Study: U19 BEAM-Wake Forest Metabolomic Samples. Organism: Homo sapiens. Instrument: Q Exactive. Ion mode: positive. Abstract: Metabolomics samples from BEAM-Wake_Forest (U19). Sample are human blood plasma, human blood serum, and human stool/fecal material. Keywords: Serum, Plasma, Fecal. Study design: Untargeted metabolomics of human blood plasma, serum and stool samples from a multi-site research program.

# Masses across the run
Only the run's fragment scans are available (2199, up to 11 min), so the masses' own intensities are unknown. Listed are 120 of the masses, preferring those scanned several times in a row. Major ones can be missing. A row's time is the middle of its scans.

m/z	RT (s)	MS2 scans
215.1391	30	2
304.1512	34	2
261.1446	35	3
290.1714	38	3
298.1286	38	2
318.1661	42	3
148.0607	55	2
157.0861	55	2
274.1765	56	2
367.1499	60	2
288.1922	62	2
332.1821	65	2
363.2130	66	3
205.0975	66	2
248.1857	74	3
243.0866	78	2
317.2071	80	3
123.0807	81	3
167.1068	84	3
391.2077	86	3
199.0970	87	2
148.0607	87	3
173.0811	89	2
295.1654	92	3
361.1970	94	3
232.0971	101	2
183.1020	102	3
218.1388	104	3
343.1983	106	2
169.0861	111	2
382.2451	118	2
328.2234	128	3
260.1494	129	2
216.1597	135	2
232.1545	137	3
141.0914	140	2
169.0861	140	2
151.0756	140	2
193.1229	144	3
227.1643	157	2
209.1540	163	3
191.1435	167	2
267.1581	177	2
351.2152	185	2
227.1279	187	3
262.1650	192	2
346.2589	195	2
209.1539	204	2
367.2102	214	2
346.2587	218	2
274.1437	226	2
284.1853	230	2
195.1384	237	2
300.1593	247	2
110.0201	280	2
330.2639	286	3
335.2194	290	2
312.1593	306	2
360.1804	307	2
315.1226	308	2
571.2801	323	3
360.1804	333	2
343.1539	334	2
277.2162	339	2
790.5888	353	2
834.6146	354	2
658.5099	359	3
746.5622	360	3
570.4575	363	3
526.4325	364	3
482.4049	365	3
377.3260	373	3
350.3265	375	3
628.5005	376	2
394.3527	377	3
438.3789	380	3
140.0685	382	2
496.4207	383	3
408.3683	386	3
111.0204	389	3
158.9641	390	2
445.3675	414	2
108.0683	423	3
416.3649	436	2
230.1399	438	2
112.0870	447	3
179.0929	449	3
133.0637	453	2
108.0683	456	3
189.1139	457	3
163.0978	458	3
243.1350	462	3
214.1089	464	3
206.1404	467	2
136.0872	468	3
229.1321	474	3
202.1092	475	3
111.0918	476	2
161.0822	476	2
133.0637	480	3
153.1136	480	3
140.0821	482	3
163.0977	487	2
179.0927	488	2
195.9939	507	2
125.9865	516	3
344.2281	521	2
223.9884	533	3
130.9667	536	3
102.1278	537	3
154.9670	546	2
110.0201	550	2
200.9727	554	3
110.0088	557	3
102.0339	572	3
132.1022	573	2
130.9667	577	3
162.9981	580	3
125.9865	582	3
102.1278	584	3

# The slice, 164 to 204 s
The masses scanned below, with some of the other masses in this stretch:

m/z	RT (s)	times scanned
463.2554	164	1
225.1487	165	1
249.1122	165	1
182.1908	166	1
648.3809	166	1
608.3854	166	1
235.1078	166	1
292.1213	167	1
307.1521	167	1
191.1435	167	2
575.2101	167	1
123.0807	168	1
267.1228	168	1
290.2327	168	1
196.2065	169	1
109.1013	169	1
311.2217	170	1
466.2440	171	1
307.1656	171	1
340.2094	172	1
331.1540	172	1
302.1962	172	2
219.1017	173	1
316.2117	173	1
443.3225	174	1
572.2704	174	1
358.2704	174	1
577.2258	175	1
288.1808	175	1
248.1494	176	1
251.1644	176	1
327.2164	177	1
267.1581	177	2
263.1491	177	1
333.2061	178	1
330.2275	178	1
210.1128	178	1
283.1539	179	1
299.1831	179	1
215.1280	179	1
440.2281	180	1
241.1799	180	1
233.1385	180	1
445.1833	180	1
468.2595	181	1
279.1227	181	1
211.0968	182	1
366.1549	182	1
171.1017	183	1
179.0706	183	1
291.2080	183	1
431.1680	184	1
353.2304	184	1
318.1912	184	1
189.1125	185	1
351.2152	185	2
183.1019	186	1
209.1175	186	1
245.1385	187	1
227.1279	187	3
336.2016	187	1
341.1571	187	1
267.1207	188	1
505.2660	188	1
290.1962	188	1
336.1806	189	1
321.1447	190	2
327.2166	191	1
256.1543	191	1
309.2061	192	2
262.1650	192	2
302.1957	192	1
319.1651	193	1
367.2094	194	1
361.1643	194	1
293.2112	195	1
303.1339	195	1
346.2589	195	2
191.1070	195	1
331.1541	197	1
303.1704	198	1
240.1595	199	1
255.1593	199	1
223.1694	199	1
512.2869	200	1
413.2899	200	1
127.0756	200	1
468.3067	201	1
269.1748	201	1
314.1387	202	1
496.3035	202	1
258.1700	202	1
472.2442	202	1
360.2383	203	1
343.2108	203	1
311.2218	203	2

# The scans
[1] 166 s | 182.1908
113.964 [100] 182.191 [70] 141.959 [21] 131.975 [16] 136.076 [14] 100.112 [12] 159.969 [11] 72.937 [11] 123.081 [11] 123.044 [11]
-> Best ion formula, uncertain: C12H24N+. Much of the strong signal is not assigned to this ion.

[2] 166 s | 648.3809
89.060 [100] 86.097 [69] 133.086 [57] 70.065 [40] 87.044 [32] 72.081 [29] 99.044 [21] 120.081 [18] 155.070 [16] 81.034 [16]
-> Best ion formula, uncertain: C28H58NO15+. (p = 0.88)

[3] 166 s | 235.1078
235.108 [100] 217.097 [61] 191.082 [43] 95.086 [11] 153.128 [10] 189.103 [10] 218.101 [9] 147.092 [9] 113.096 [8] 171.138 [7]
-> Mass differences fit H2O to 217.097, CH2O2 to 189.103. Tentatively 4-(2-hydroxyethyl)-6,7-dimethyl-1H-quinoxaline-2,3-dione, Cc1cc2[nH]c(=O)c(=O)n(CCO)c2cc1C (C12H14N2O3, [M+H]+). (p = 0.52).
Structure candidates for C12H14N2O3 [M+H]+, most likely first: 0.52 4-(2-hydroxyethyl)-6,7-dimethyl-1H-quinoxaline-2,3-dione, Cc1cc2[nH]c(=O)c(=O)n(CCO)c2cc1C; 0.48 not listed

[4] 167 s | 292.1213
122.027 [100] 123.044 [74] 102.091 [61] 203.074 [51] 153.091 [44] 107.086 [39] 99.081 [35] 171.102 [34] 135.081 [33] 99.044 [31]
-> Likely formula C12H21NO5S ([M+H]+, ion C12H22NO5S+). (p = 0.86) Class: Carboxylic acids and derivatives.

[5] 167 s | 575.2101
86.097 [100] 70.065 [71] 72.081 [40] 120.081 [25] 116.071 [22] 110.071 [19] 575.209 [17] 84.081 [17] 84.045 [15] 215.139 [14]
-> Fragments with one fitting formula: 120.081 C8H10N+, 116.071 C5H10NO2+, 86.097 C5H12N+, 72.081 C4H10N+, 70.065 C4H8N+. Commonly read as 120.081 (phenylalanine immonium), 86.097 (leucine or isoleucine immonium), 70.065 (proline immonium), though other structures fit. No confident formula. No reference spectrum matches.

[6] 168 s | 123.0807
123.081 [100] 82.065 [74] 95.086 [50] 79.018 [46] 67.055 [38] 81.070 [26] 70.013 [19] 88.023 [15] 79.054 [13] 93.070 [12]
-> Mass differences fit CO to 95.086, CH2O to 93.070, C2H2O to 81.070. Likely formula C8H10O ([M+H]+, ion C8H11O+). (p = 0.83)

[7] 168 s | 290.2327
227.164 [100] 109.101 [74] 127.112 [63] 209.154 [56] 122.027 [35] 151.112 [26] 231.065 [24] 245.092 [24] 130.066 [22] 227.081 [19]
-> Likely formula C15H28O4 ([M+NH4]+, ion C15H32NO4+). (p = 0.82)

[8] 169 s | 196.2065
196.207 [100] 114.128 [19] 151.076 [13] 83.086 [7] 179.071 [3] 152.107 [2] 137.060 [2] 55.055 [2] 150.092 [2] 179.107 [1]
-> Tentatively N,N-Dicyclohexylmethylamine, CN(C1CCCCC1)C1CCCCC1 (C13H25N, [M+H]+). (p = 0.60).
Structure candidates for C13H25N [M+H]+, most likely first: 0.60 N,N-Dicyclohexylmethylamine, CN(C1CCCCC1)C1CCCCC1; 0.09 N-hept-6-enylcyclohexanamine, C=CCCCCCNC1CCCCC1; 0.31 not listed

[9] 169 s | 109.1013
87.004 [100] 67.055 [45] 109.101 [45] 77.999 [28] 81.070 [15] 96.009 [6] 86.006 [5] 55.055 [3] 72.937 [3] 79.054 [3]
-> Mass differences fit C2H4 to 81.070, C3H6 to 67.055. Ion formula C8H13+; adduct and structure open. This scan alone may not settle the call. Much of the strong signal is not assigned to this ion.

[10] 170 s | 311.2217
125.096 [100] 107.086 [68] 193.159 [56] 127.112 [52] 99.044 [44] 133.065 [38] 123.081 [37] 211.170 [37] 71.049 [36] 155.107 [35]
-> Fragments with one fitting formula: 127.112 C8H15O+, 125.096 C8H13O+, 123.081 C8H11O+, 107.086 C8H11+, 99.044 C5H7O2+. No confident formula. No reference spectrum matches.

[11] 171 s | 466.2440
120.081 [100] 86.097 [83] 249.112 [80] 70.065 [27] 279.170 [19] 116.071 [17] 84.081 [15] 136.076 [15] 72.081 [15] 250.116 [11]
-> Best ion formula, uncertain: C24H36NO8+. This scan alone may not settle the call. (p = 0.80)

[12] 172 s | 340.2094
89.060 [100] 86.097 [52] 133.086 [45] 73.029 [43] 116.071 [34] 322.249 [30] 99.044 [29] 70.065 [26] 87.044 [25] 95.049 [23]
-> Best ion formula, uncertain: C16H31NNaO5+. This ion alone may not settle the call. (p = 0.80)

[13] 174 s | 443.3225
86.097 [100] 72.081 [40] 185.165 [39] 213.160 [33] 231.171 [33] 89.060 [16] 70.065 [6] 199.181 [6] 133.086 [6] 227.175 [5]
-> Likely formula C22H42N4O5 ([M+H]+, ion C22H43N4O5+). (p = 0.95).
Structure candidates for C22H42N4O5 [M+H]+, most likely first: 0.11 CC(C)CC(NC(=O)C(NC(=O)C(CC(C)C)NC(=O)C(N)C(C)C)C(C)C)C(=O)O; 0.89 not listed

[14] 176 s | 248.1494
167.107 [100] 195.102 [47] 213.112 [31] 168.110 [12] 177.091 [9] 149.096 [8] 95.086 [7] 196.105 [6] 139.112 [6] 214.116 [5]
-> Level 3: related to the [M+NH4]+ ion of 4-Oxododecanedioic acid, O=C(O)CCCCCCCC(=O)CCC(=O)O, with -CH2 (-14.0157 Da). Formula C11H18O5, [M+NH4]+. The link is tentative.

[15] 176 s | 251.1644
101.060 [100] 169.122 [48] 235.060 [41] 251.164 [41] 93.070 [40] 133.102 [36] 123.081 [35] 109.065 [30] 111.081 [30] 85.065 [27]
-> Ion formula C15H23O3+; adduct and structure open. (p = 1.00)

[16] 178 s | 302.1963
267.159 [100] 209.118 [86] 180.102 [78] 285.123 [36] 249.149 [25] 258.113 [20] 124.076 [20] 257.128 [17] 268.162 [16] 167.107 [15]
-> Likely formula C15H24O5 ([M+NH4]+, ion C15H28NO5+). (p = 0.97)

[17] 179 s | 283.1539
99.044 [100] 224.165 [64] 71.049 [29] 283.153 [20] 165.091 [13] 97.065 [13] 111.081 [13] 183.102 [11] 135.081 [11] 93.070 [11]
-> Fragment formulas: 183.102 C10H15O3+, 165.091 C10H13O2+, 111.081 C7H11O+, 99.044 C5H7O2+, 97.065 C6H9O+, 71.049 C4H7O+. Ion formula C15H23O5+; adduct and structure open. (p = 0.99).
Structure candidates for C15H22O5 [M+H]+, most likely first: 0.13 2,5,8,11,14-Pentadecanepentone, CC(=O)CCC(=O)CCC(=O)CCC(=O)CCC(C)=O; 0.07 4,4-bis(2-oxopropyl)nonane-2,5,8-trione, CC(=O)CCC(=O)C(CC(C)=O)(CC(C)=O)CC(C)=O; 0.80 not listed

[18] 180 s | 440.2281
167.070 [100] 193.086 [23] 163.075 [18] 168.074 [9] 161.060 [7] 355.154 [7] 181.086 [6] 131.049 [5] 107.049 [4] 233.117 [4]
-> Tentatively 5,5'-Dimethoxysecoisolariciresinol, COc1cc(CC(CO)C(CO)Cc2cc(OC)c(O)c(OC)c2)cc(OC)c1O (C22H30O8, [M+NH4]+). (p = 0.54).
Structure candidates for C22H30O8 [M+NH4]+, most likely first: 0.54 5,5'-Dimethoxysecoisolariciresinol, COc1cc(CC(CO)C(CO)Cc2cc(OC)c(O)c(OC)c2)cc(OC)c1O; 0.46 not listed

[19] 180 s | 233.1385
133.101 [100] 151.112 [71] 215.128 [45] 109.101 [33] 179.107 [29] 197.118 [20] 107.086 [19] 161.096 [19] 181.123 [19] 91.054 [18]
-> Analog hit: Hydroxysebacic acid | O=C(O)CCCCCCC(O)CC(=O)O | [M+H]+ | delta +14.0157 | +CH2. Ion C11H21O5+, neutral C11H20O5. The scaffold is a hypothesis.

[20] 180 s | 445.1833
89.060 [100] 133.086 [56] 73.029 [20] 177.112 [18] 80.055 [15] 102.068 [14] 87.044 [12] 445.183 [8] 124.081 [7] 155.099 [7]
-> Appears at about the same time as scan 18, and the two masses fit one molecule, C22H30O8, as [M+NH4]+ there and [M+Na]+ here. The ion is then C22H30NaO8+.

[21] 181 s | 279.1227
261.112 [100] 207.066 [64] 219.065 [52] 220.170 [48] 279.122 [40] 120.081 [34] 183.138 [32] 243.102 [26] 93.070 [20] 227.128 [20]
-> C15H19O5+ fits the precursor's mass; [M+H]+ of C15H18O5. Structure not assigned.

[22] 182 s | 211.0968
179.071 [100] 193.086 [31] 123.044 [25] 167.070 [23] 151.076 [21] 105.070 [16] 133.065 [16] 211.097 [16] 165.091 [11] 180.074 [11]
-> Peaks explained: 193.086 C11H13O3+, 179.071 C10H11O3+, 167.070 C9H11O3+, 151.076 C9H11O2+, 123.044 C7H7O2+, 105.070 C8H9+. Ion formula C11H15O4+; adduct and structure open. (p = 1.00)

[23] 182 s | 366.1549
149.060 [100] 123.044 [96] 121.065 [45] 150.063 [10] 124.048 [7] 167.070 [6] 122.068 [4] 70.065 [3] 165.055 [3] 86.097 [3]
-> Likely formula C18H20O7 ([M+NH4]+, ion C18H24NO7+). (p = 0.93)

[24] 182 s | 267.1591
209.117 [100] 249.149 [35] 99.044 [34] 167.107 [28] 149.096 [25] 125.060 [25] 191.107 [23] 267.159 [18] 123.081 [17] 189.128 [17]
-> Comes out with scan 16, and together they fit one molecule, C15H24O5, as [M+NH4]+ there and [M+H-H2O]+ here. That would make the ion C15H23O4+.

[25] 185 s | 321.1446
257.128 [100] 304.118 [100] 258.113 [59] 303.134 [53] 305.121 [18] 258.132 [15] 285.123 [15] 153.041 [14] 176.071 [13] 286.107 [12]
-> Ion formula C16H21N2O5+; adduct and structure open. (p = 1.00)

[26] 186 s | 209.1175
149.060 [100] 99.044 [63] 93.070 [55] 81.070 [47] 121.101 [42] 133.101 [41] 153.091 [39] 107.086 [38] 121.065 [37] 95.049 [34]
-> Assigned ions: 149.060 C9H9O2+, 99.044 C5H7O2+. Ion formula C12H17O3+; adduct and structure open. (p = 0.99)

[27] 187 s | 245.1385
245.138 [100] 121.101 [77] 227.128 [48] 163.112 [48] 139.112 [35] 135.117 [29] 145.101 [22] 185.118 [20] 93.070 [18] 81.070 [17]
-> Fragments: 227.128 C12H19O4+, 163.112 C11H15O+, 145.101 C11H13+, 139.112 C9H15O+, 135.117 C10H15+, 121.101 C9H13+. Ion formula C12H21O5+; adduct and structure open. (p = 1.00)

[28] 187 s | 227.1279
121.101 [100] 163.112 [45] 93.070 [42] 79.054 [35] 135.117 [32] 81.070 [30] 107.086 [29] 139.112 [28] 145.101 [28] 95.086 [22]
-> Fragments: 163.112 C11H15O+, 121.101 C9H13+. Ion formula C12H19O4+; adduct and structure open. (p = 1.00)

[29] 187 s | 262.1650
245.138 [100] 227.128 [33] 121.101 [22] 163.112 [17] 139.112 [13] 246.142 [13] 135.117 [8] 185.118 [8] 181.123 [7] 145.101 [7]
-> Ion formula C12H24NO5+; adduct and structure open. (p = 1.00)

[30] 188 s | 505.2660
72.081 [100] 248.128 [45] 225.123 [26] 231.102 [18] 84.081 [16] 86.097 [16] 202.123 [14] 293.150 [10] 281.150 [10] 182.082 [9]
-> Assigned product ions: 248.128 C14H18NO3+, 231.102 C14H15O3+, 225.123 C11H17N2O3+, 72.081 C4H10N+. Likely formula C25H36N4O7 ([M+H]+, ion C25H37N4O7+). (p = 0.91).
Structure candidates for C25H36N4O7 [M+H]+, most likely first: 0.15 CC(=O)NC(C)C(=O)NC1C(=O)NC(C(C)C)C(=O)NC(C(=O)O)Cc2ccc(cc2)OC1C(C)C (in silico); 0.85 not listed

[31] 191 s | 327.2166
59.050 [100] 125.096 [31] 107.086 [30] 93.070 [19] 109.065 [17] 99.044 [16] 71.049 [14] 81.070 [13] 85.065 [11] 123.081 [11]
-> Fragments: 125.096 C8H13O+, 59.050 C3H7O+. Ion formula C18H31O5+; adduct and structure open. (p = 0.96)

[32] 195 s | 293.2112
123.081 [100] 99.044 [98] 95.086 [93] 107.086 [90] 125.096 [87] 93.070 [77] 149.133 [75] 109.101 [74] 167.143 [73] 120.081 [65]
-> The ion is best explained as C18H29O3+.

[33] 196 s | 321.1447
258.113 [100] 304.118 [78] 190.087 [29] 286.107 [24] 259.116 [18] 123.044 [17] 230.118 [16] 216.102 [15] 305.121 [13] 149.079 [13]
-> Ion formula C16H21N2O5+; adduct and structure open. (p = 0.99)

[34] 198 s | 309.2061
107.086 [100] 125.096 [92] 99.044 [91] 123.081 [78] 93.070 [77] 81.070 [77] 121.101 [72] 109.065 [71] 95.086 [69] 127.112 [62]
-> Ion formula C18H29O4+; adduct and structure open. (p = 1.00)

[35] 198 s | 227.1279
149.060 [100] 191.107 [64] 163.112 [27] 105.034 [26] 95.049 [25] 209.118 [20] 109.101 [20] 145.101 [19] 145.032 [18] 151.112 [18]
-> Ion formula C12H19O4+; adduct and structure open. May be an in-source fragment. (p = 1.00)

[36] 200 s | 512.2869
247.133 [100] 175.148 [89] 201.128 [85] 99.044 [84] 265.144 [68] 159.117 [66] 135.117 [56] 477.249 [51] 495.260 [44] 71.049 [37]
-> Best ion formula, uncertain: C26H42NO9+. This ion alone may not settle the call. (p = 0.60)

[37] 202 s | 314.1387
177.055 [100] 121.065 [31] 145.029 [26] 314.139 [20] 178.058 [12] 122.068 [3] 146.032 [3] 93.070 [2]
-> [M+H]+, C18H19NO4, COc1cc(C=CC(O)=NCCc2ccc(O)cc2)ccc1O, feruloyltyramine [level 2]. Compound class: Benzenoids > Phenols.

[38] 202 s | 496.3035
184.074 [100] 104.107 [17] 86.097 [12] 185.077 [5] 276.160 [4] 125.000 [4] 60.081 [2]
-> Fragments: 184.074 C5H15NO4P+, 125.000 C2H6O4P+, 104.107 C5H14NO+, 86.097 C5H12N+. [M+H]+ of PC 15:0, C23H46NO8P. (p = 0.94)

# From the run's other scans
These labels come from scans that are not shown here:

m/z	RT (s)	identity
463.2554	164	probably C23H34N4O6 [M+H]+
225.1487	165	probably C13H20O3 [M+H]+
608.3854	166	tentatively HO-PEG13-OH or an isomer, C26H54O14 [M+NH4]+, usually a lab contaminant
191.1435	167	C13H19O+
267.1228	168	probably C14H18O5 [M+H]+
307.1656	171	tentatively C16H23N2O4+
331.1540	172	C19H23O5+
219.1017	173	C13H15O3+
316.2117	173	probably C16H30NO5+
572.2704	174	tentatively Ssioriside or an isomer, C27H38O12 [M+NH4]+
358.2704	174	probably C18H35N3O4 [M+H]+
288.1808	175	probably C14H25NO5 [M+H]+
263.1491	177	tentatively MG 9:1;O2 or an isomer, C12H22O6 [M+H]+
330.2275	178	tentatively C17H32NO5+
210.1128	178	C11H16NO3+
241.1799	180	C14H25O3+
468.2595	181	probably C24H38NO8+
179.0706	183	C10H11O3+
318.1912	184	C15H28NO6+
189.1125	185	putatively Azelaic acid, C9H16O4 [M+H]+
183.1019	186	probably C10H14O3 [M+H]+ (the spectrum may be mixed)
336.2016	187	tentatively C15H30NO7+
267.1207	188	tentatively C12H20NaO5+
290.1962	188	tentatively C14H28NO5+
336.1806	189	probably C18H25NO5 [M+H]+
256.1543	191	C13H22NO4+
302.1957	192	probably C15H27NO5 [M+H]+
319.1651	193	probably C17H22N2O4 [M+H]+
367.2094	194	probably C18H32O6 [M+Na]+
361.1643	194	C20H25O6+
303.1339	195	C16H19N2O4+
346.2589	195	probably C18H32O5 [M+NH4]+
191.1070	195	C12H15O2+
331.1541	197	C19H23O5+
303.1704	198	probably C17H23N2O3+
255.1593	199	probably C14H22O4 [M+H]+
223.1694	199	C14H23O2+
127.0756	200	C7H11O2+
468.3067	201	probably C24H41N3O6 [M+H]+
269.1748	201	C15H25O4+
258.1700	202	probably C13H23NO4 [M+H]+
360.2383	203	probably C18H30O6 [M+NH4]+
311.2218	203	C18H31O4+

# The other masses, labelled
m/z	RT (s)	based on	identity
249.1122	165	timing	probably [M+H-H2O]+ of the molecule that gives 267.1228 (C14H18O5)
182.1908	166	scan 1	tentatively C12H24N+ (the spectrum may be mixed)
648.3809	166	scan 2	tentatively C28H58NO15+
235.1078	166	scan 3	tentatively 4-(2-hydroxyethyl)-6,7-dimethyl-1H-quinoxaline-2,3-dione, C12H14N2O3 [M+H]+
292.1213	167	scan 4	probably C12H21NO5S [M+H]+
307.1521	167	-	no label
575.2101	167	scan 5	no label
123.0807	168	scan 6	probably C8H10O [M+H]+
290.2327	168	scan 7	probably C15H28O4 [M+NH4]+
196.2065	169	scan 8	tentatively N,N-Dicyclohexylmethylamine, C13H25N [M+H]+, usually a lab contaminant
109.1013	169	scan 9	probably C8H13+ (the spectrum may be mixed)
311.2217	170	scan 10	no label
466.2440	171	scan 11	tentatively C24H36NO8+
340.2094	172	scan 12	tentatively C16H31NNaO5+
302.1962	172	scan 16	probably C15H24O5 [M+NH4]+
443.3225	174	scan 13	probably C22H42N4O5 [M+H]+
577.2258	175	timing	probably [M+Na]+ of the molecule that gives 572.2704 (tentatively Ssioriside or an isomer)
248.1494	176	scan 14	probably C11H18O5 [M+NH4]+
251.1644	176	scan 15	C15H23O3+
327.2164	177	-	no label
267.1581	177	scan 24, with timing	probably [M+H-H2O]+ of the molecule that gives 302.1962 (C15H24O5)
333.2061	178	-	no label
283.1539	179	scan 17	C15H23O5+
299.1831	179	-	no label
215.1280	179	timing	probably [M+H-H2O]+ of the molecule that gives 233.1385 (C11H20O5)
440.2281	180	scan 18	tentatively 5,5'-Dimethoxysecoisolariciresinol, C22H30O8 [M+NH4]+
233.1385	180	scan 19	probably C11H20O5 [M+H]+
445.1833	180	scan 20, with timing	probably [M+Na]+ of the molecule that gives 440.2281 (tentatively 5,5'-Dimethoxysecoisolariciresinol)
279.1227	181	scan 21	probably C15H18O5 [M+H]+
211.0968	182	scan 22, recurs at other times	C11H15O4+ (perhaps background, or a peak's tail)
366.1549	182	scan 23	probably C18H20O7 [M+NH4]+
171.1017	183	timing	probably [M+H-H2O]+ of the molecule that gives 189.1125 (putatively Azelaic acid)
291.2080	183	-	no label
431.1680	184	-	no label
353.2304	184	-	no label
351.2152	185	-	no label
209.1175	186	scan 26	C12H17O3+
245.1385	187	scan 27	C12H21O5+
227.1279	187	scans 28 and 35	C12H19O4+
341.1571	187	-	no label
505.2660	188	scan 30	probably C25H36N4O7 [M+H]+
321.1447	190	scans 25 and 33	C16H21N2O5+
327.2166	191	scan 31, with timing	probably [M+H-H2O]+ of the molecule that gives 367.2094 (C18H32O6)
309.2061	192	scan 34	C18H29O4+
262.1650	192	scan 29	C12H24NO5+
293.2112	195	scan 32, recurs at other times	C18H29O3+ (perhaps background, or a peak's tail)
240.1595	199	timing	probably [M+H-H2O]+ of the molecule that gives 258.1700 (C13H23NO4)
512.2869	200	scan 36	tentatively C26H42NO9+
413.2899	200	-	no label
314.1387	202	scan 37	putatively feruloyltyramine, C18H19NO4 [M+H]+
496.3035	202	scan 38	PC 15:0, C23H46NO8P [M+H]+
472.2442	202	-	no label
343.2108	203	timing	probably [M+H]+ of the molecule that gives 360.2383 (C18H30O6)

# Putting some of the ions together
- At 168 s, 2 masses probably come from one molecule, C14H18O5: 267.1228 [M+H]+ and 249.1122 [M+H-H2O]+.
- At 172 s, 2 masses probably come from one molecule, C15H24O5: 302.1962 [M+NH4]+ and 267.1581 [M+H-H2O]+.
- At 174 s, 2 masses probably come from one molecule, tentatively Ssioriside or an isomer (C27H38O12): 572.2704 [M+NH4]+ and 577.2258 [M+Na]+.
- At 180 s, 2 masses probably come from one molecule, tentatively 5,5'-Dimethoxysecoisolariciresinol (C22H30O8): 440.2281 [M+NH4]+ and 445.1833 [M+Na]+.
- At 180 s, 2 masses probably come from one molecule, C11H20O5: 233.1385 [M+H]+ and 215.1280 [M+H-H2O]+.
- At 185 s, 2 masses probably come from one molecule, putatively Azelaic acid (C9H16O4): 189.1125 [M+H]+ and 171.1017 [M+H-H2O]+.
- At 194 s, 2 masses probably come from one molecule, C18H32O6: 367.2094 [M+Na]+ and 327.2166 [M+H-H2O]+.
- At 202 s, 2 masses probably come from one molecule, C13H23NO4: 258.1700 [M+H]+ and 240.1595 [M+H-H2O]+.
- At 203 s, 2 masses probably come from one molecule, C18H30O6: 360.2383 [M+NH4]+ and 343.2108 [M+H]+.